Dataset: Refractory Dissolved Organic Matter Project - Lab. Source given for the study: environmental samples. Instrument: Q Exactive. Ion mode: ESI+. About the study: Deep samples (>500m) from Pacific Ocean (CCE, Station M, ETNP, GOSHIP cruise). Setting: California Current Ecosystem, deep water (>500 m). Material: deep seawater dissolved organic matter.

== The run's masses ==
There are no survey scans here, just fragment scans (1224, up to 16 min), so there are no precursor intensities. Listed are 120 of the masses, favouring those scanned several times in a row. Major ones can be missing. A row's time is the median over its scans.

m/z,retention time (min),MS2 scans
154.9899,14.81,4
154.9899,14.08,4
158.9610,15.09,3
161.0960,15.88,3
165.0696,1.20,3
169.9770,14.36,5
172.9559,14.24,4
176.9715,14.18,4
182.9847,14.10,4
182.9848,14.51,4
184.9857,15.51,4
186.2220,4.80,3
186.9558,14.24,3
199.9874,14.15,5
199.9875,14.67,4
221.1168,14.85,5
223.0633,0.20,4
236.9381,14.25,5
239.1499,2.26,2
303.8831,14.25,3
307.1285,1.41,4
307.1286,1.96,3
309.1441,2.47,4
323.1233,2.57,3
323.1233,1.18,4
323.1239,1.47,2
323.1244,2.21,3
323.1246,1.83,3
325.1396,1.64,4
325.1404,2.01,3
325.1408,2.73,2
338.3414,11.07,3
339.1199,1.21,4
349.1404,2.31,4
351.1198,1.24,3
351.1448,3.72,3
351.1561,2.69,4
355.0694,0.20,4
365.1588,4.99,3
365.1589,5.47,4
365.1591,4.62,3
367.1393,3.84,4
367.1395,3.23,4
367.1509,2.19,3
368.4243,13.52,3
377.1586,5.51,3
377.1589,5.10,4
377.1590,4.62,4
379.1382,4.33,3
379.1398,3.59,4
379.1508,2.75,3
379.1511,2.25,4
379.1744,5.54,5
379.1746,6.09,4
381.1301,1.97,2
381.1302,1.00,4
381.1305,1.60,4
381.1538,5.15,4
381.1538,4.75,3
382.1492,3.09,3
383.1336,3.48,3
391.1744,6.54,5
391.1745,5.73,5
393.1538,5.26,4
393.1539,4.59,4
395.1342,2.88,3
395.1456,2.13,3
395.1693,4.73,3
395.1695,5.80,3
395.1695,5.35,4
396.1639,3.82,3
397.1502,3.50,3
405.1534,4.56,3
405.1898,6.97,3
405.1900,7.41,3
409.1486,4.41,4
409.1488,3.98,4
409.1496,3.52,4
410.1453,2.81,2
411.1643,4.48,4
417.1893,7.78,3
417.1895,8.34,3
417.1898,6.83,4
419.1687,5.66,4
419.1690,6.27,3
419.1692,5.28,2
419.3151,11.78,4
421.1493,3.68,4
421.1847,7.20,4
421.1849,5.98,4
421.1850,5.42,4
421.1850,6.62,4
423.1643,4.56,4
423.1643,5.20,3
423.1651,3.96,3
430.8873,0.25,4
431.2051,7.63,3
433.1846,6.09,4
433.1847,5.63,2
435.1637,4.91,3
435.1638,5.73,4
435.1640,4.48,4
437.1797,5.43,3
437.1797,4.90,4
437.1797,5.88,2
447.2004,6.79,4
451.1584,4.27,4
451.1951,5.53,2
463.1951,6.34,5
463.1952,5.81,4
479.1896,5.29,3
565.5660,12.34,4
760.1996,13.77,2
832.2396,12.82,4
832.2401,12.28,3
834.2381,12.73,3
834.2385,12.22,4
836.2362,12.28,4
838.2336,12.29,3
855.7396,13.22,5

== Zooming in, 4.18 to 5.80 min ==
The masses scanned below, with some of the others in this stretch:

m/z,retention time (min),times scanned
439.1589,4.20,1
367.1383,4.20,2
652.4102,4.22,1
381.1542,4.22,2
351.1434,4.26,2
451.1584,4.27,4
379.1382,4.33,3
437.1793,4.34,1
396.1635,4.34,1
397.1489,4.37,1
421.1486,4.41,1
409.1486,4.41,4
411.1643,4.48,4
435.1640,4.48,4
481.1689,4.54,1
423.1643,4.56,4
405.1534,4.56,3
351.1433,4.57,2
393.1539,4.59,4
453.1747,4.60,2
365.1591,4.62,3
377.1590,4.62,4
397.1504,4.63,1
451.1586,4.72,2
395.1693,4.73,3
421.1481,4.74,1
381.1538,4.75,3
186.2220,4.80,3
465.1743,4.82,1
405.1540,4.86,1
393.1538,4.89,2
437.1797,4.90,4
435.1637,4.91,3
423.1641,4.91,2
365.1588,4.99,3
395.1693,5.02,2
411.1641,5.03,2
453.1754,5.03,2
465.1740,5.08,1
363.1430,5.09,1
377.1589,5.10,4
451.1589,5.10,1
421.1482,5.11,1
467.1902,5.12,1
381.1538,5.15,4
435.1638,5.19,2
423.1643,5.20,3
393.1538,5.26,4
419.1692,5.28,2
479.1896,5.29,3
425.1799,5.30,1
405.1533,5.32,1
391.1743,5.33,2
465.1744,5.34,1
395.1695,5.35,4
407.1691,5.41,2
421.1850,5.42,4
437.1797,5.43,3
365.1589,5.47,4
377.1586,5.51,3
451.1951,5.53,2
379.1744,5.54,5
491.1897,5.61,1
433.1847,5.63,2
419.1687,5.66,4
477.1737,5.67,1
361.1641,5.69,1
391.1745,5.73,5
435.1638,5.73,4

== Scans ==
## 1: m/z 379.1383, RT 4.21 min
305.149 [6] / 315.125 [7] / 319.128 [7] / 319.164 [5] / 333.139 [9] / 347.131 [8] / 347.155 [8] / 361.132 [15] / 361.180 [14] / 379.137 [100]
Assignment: Ion formula C19H23O8+; adduct and structure open. This scan alone may not settle the call.

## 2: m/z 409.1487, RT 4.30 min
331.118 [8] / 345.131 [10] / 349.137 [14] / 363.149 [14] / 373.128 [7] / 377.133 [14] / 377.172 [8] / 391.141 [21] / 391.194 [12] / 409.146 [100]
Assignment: Ion formula probably C20H25O9+.

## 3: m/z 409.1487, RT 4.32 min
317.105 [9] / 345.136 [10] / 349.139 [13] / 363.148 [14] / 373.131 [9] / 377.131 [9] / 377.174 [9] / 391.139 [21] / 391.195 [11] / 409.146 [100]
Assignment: Ion formula probably C20H25O9+.

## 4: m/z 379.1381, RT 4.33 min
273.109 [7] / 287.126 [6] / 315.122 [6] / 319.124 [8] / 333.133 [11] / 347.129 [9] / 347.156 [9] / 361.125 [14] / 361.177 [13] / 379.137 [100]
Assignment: Ion formula C19H23O8+; adduct and structure open.

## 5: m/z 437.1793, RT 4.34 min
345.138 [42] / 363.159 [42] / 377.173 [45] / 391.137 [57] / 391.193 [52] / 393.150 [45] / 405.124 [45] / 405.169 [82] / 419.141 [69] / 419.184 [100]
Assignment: Mass differences fit C2H6O to 391.137. No confident formula. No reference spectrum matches.

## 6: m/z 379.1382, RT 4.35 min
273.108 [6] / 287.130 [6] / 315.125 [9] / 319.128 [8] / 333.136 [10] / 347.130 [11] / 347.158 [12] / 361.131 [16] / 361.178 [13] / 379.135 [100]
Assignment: Ion formula probably C19H23O8+.

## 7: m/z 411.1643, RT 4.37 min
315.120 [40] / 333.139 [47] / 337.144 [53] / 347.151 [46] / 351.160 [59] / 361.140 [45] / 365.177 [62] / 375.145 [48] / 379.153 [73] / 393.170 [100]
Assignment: Ion formula probably C20H27O9+.

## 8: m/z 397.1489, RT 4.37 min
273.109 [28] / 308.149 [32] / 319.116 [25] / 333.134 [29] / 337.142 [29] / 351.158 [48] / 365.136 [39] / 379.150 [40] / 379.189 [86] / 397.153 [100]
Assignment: No confident formula. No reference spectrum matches.

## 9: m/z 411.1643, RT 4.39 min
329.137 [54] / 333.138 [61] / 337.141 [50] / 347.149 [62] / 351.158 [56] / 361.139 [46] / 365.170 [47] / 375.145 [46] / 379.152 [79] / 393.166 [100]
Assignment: Ion formula probably C20H27O9+.

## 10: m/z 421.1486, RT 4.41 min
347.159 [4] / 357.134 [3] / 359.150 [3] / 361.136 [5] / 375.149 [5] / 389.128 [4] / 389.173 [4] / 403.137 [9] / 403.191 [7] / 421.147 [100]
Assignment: Ion formula probably C21H25O9+.

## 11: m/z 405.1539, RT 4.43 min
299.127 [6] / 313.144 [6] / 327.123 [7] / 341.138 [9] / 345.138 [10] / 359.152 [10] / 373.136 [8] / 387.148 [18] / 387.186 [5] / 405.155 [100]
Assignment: Ion formula probably C21H25O8+.

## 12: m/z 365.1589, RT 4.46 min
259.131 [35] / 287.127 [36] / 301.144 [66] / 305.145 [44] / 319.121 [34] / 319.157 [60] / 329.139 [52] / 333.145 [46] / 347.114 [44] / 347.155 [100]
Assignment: No confident formula. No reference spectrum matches.

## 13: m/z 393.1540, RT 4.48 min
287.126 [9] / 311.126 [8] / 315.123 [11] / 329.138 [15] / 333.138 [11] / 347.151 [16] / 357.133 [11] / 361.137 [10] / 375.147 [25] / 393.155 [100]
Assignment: Ion formula probably C20H25O8+.

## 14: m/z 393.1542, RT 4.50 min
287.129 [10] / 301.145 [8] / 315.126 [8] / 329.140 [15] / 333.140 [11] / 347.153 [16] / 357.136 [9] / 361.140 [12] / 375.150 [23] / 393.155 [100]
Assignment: Ion formula probably C20H25O8+.

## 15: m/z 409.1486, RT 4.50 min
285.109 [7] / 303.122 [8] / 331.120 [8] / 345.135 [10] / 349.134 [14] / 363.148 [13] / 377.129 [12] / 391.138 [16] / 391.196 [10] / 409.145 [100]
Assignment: Ion formula C20H25O9+; adduct and structure open.

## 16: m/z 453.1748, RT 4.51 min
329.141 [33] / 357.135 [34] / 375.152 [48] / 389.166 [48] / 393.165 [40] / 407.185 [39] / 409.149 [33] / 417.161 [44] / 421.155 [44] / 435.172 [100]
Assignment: No confident formula. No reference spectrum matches.

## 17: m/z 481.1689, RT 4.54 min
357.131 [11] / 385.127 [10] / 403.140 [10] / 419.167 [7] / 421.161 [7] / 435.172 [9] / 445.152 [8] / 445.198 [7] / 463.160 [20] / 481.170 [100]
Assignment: No confident formula. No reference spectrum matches.

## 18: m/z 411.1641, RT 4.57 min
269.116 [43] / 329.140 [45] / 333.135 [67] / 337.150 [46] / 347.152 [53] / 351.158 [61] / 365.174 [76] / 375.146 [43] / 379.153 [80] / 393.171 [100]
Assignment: Ion formula probably C20H27O9+. This scan alone may not settle the call.

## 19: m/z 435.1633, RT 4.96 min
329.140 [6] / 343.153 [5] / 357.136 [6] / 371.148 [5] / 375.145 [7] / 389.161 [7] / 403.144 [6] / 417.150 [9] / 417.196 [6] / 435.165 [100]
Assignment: Ion formula C22H27O9+; adduct and structure open. This scan alone may not settle the call.

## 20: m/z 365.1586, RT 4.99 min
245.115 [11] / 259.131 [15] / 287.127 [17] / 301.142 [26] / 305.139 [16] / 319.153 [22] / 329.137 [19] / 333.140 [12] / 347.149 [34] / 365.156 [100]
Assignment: Likely formula C19H24O7 ([M+H]+, ion C19H25O7+). Confidence 0.95.
Peak assignments:
m/z 365.156 C19H25O7+ precursor
m/z 329.137 C19H21O5+ (2 H2O lost)
m/z 319.153 C18H23O5+ (CH2O2 lost)
m/z 301.142 C18H21O4+ (CH2O2 + H2O lost)
m/z 287.127 C17H19O4+ (C2H6O3 lost)
m/z 259.131 C16H19O3+
m/z 245.115 C15H17O3+

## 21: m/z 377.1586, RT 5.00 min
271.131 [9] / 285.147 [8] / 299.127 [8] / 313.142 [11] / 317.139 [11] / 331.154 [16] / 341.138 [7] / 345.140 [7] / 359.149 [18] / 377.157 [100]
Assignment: Likely formula C20H24O7 ([M+H]+, ion C20H25O7+). Confidence 0.79.
Peak assignments:
m/z 377.157 C20H25O7+ precursor
m/z 341.138 C20H21O5+ (2 H2O lost)
m/z 331.154 C19H23O5+ (CH2O2 lost)
m/z 313.142 C19H21O4+ (CH2O2 + H2O lost)
m/z 299.127 C18H19O4+ (C2H6O3 lost)
m/z 285.147 C18H21O3+ (C2H4O4 lost)
m/z 271.131 C17H19O3+

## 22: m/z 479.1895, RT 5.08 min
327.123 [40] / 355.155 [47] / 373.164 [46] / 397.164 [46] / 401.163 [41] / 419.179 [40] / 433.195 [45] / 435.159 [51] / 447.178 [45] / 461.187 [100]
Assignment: Ion formula probably C24H31O10+. This scan alone may not settle the call.

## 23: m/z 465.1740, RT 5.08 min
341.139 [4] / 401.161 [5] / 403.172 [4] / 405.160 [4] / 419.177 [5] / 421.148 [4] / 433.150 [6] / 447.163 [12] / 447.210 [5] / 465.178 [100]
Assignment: Mass differences fit H2O to 447.163. No confident formula. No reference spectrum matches.

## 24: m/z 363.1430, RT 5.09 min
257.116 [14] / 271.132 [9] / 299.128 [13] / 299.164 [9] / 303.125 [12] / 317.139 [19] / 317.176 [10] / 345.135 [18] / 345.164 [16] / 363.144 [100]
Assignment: Likely formula C19H22O7 ([M+H]+, ion C19H23O7+).

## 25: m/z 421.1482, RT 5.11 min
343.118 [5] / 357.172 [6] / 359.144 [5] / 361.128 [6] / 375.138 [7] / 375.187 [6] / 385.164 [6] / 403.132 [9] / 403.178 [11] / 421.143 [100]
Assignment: No confident formula. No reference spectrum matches.

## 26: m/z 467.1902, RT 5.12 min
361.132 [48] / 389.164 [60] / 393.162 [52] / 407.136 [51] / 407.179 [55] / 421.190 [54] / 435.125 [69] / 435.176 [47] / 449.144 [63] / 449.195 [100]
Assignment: Ion formula probably C23H31O10+. This scan alone may not settle the call.

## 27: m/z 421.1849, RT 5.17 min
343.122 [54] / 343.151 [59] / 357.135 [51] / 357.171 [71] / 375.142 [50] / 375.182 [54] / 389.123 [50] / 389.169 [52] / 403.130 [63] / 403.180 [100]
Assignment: Ion formula probably C22H29O8+.

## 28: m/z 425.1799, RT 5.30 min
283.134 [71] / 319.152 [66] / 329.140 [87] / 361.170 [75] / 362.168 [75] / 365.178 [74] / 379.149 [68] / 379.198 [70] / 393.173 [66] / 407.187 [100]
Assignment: Ion formula probably C21H29O9+. Another ion of the same compound would help confirm this.

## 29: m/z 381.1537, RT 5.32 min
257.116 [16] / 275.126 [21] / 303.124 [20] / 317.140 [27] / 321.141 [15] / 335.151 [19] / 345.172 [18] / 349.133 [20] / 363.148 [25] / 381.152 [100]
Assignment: Likely formula C19H24O8 ([M+H]+, ion C19H25O8+).

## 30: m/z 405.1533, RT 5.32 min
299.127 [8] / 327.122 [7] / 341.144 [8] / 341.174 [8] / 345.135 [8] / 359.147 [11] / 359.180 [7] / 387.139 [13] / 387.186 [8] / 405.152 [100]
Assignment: Ion formula C21H25O8+; adduct and structure open. This scan alone may not settle the call.

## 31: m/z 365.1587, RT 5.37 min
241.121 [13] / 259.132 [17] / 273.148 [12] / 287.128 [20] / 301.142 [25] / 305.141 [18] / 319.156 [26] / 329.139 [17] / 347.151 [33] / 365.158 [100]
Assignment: Likely formula C19H24O7 ([M+H]+, ion C19H25O7+). Confidence 0.94.
Peak assignments:
m/z 365.158 C19H25O7+ precursor
m/z 301.142 C18H21O4+ (CH2O2 + H2O lost)
m/z 273.148 C17H21O3+ (C2H4O4 lost)
m/z 259.132 C16H19O3+
m/z 241.121 C16H17O2+

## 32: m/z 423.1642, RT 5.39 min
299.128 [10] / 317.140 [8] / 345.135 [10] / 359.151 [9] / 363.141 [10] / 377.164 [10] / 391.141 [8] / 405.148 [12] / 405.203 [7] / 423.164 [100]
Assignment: Likely formula C21H26O9 ([M+H]+, ion C21H27O9+).

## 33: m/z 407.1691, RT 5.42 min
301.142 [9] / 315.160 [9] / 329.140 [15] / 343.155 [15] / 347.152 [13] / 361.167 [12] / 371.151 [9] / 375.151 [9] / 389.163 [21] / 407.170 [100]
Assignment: Likely formula C21H26O8 ([M+H]+, ion C21H27O8+).

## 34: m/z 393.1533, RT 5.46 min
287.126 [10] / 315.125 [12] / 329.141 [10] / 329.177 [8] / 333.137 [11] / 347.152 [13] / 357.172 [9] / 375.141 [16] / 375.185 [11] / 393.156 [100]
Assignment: Mass differences fit H2O to 375.141. No confident formula. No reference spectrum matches.

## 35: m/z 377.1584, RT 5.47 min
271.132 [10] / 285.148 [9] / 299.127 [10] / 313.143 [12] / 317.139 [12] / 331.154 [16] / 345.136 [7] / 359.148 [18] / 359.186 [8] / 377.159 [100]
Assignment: Likely formula C20H24O7 ([M+H]+, ion C20H25O7+). Confidence 0.81.
Peak assignments:
m/z 377.159 C20H25O7+ precursor
m/z 359.148 C20H23O6+ (H2O lost)
m/z 313.143 C19H21O4+ (CH2O2 + H2O lost)
m/z 299.127 C18H19O4+ (C2H6O3 lost)
m/z 285.148 C18H21O3+ (C2H4O4 lost)
m/z 271.132 C17H19O3+

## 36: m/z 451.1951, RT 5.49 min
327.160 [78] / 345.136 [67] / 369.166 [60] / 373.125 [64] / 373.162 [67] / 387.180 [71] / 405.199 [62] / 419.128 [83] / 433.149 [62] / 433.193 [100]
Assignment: Ion formula probably C23H31O9+. This scan alone may not settle the call.

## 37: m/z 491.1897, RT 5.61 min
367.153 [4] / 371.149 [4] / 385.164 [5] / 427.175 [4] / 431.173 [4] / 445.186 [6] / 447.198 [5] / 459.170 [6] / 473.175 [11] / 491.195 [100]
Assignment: Mass differences fit CO2 to 447.198. No confident formula. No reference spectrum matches.

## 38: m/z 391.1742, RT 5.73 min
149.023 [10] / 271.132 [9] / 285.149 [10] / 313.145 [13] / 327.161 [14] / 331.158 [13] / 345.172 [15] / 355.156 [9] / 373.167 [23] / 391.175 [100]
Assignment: Ion formula C21H27O7+; adduct and structure open. This scan alone may not settle the call.

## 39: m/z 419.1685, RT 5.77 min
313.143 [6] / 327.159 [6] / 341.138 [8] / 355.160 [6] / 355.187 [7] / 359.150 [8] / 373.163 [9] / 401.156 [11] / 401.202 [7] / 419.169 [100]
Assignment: Ion formula probably C22H27O8+. Confidence 0.88.
Peak assignments:
m/z 419.169 C22H27O8+ precursor
m/z 373.163 C21H25O6+ (CH2O2 lost)
m/z 341.138 C20H21O5+ (C2H6O3 lost)
m/z 327.159 C20H23O4+ (C2H4O4 lost)
m/z 313.143 C19H21O4+

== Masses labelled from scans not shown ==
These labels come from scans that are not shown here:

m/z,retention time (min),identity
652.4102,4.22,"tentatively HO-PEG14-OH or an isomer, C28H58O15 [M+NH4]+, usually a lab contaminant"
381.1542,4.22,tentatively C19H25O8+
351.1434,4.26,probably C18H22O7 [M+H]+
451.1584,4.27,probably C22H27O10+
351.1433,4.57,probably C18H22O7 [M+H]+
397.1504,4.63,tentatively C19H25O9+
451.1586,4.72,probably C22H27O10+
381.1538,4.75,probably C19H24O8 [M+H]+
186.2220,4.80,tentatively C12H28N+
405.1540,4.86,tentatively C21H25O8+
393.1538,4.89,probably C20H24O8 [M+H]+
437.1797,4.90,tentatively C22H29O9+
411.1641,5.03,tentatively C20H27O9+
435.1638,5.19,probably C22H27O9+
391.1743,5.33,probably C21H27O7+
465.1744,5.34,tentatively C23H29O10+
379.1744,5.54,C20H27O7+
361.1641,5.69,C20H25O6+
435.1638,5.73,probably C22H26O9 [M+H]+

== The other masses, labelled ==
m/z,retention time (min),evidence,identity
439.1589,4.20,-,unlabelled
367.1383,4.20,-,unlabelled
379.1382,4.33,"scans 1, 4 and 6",probably C19H23O8+
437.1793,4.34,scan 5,unlabelled
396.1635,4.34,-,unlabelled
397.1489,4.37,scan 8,unlabelled
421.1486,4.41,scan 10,tentatively C21H25O9+
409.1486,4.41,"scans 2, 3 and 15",tentatively C20H25O9+
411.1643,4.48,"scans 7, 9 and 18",tentatively C20H27O9+
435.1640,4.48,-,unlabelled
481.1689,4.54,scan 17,unlabelled
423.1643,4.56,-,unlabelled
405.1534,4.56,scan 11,tentatively C21H25O8+
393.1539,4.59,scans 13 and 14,tentatively C20H25O8+
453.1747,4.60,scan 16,unlabelled
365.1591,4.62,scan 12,unlabelled
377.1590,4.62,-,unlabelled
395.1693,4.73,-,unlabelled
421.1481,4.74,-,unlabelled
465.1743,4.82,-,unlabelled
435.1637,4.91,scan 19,probably C22H27O9+
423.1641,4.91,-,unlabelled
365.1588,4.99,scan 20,probably C19H24O7 [M+H]+
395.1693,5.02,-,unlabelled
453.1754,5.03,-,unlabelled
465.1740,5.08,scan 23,unlabelled
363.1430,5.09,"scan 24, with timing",probably [M+H-H2O]+ of the molecule that gives 381.1538 (C19H24O8)
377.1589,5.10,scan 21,probably C20H24O7 [M+H]+
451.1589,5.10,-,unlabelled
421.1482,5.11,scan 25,unlabelled
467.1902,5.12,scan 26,tentatively C23H31O10+
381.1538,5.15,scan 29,probably C19H24O8 [M+H]+
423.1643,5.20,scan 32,probably C21H26O9 [M+H]+
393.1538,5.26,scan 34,unlabelled
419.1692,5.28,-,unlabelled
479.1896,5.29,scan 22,tentatively C24H31O10+
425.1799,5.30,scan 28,tentatively C21H29O9+
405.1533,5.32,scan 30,probably C21H25O8+
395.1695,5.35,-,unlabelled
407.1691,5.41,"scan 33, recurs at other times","probably C21H26O8 [M+H]+ (perhaps background, or a peak's tail)"
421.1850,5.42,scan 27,tentatively C22H29O8+
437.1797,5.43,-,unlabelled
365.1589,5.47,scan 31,probably C19H24O7 [M+H]+
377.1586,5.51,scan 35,probably C20H24O7 [M+H]+
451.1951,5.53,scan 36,tentatively C23H31O9+
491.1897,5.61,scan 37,unlabelled
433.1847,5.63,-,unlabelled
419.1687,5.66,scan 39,tentatively C22H27O8+
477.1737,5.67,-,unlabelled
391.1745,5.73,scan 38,probably C21H27O7+

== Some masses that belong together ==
- At 5.15 min, 2 masses probably come from one molecule, C19H24O8: 381.1538 [M+H]+ and 363.1430 [M+H-H2O]+.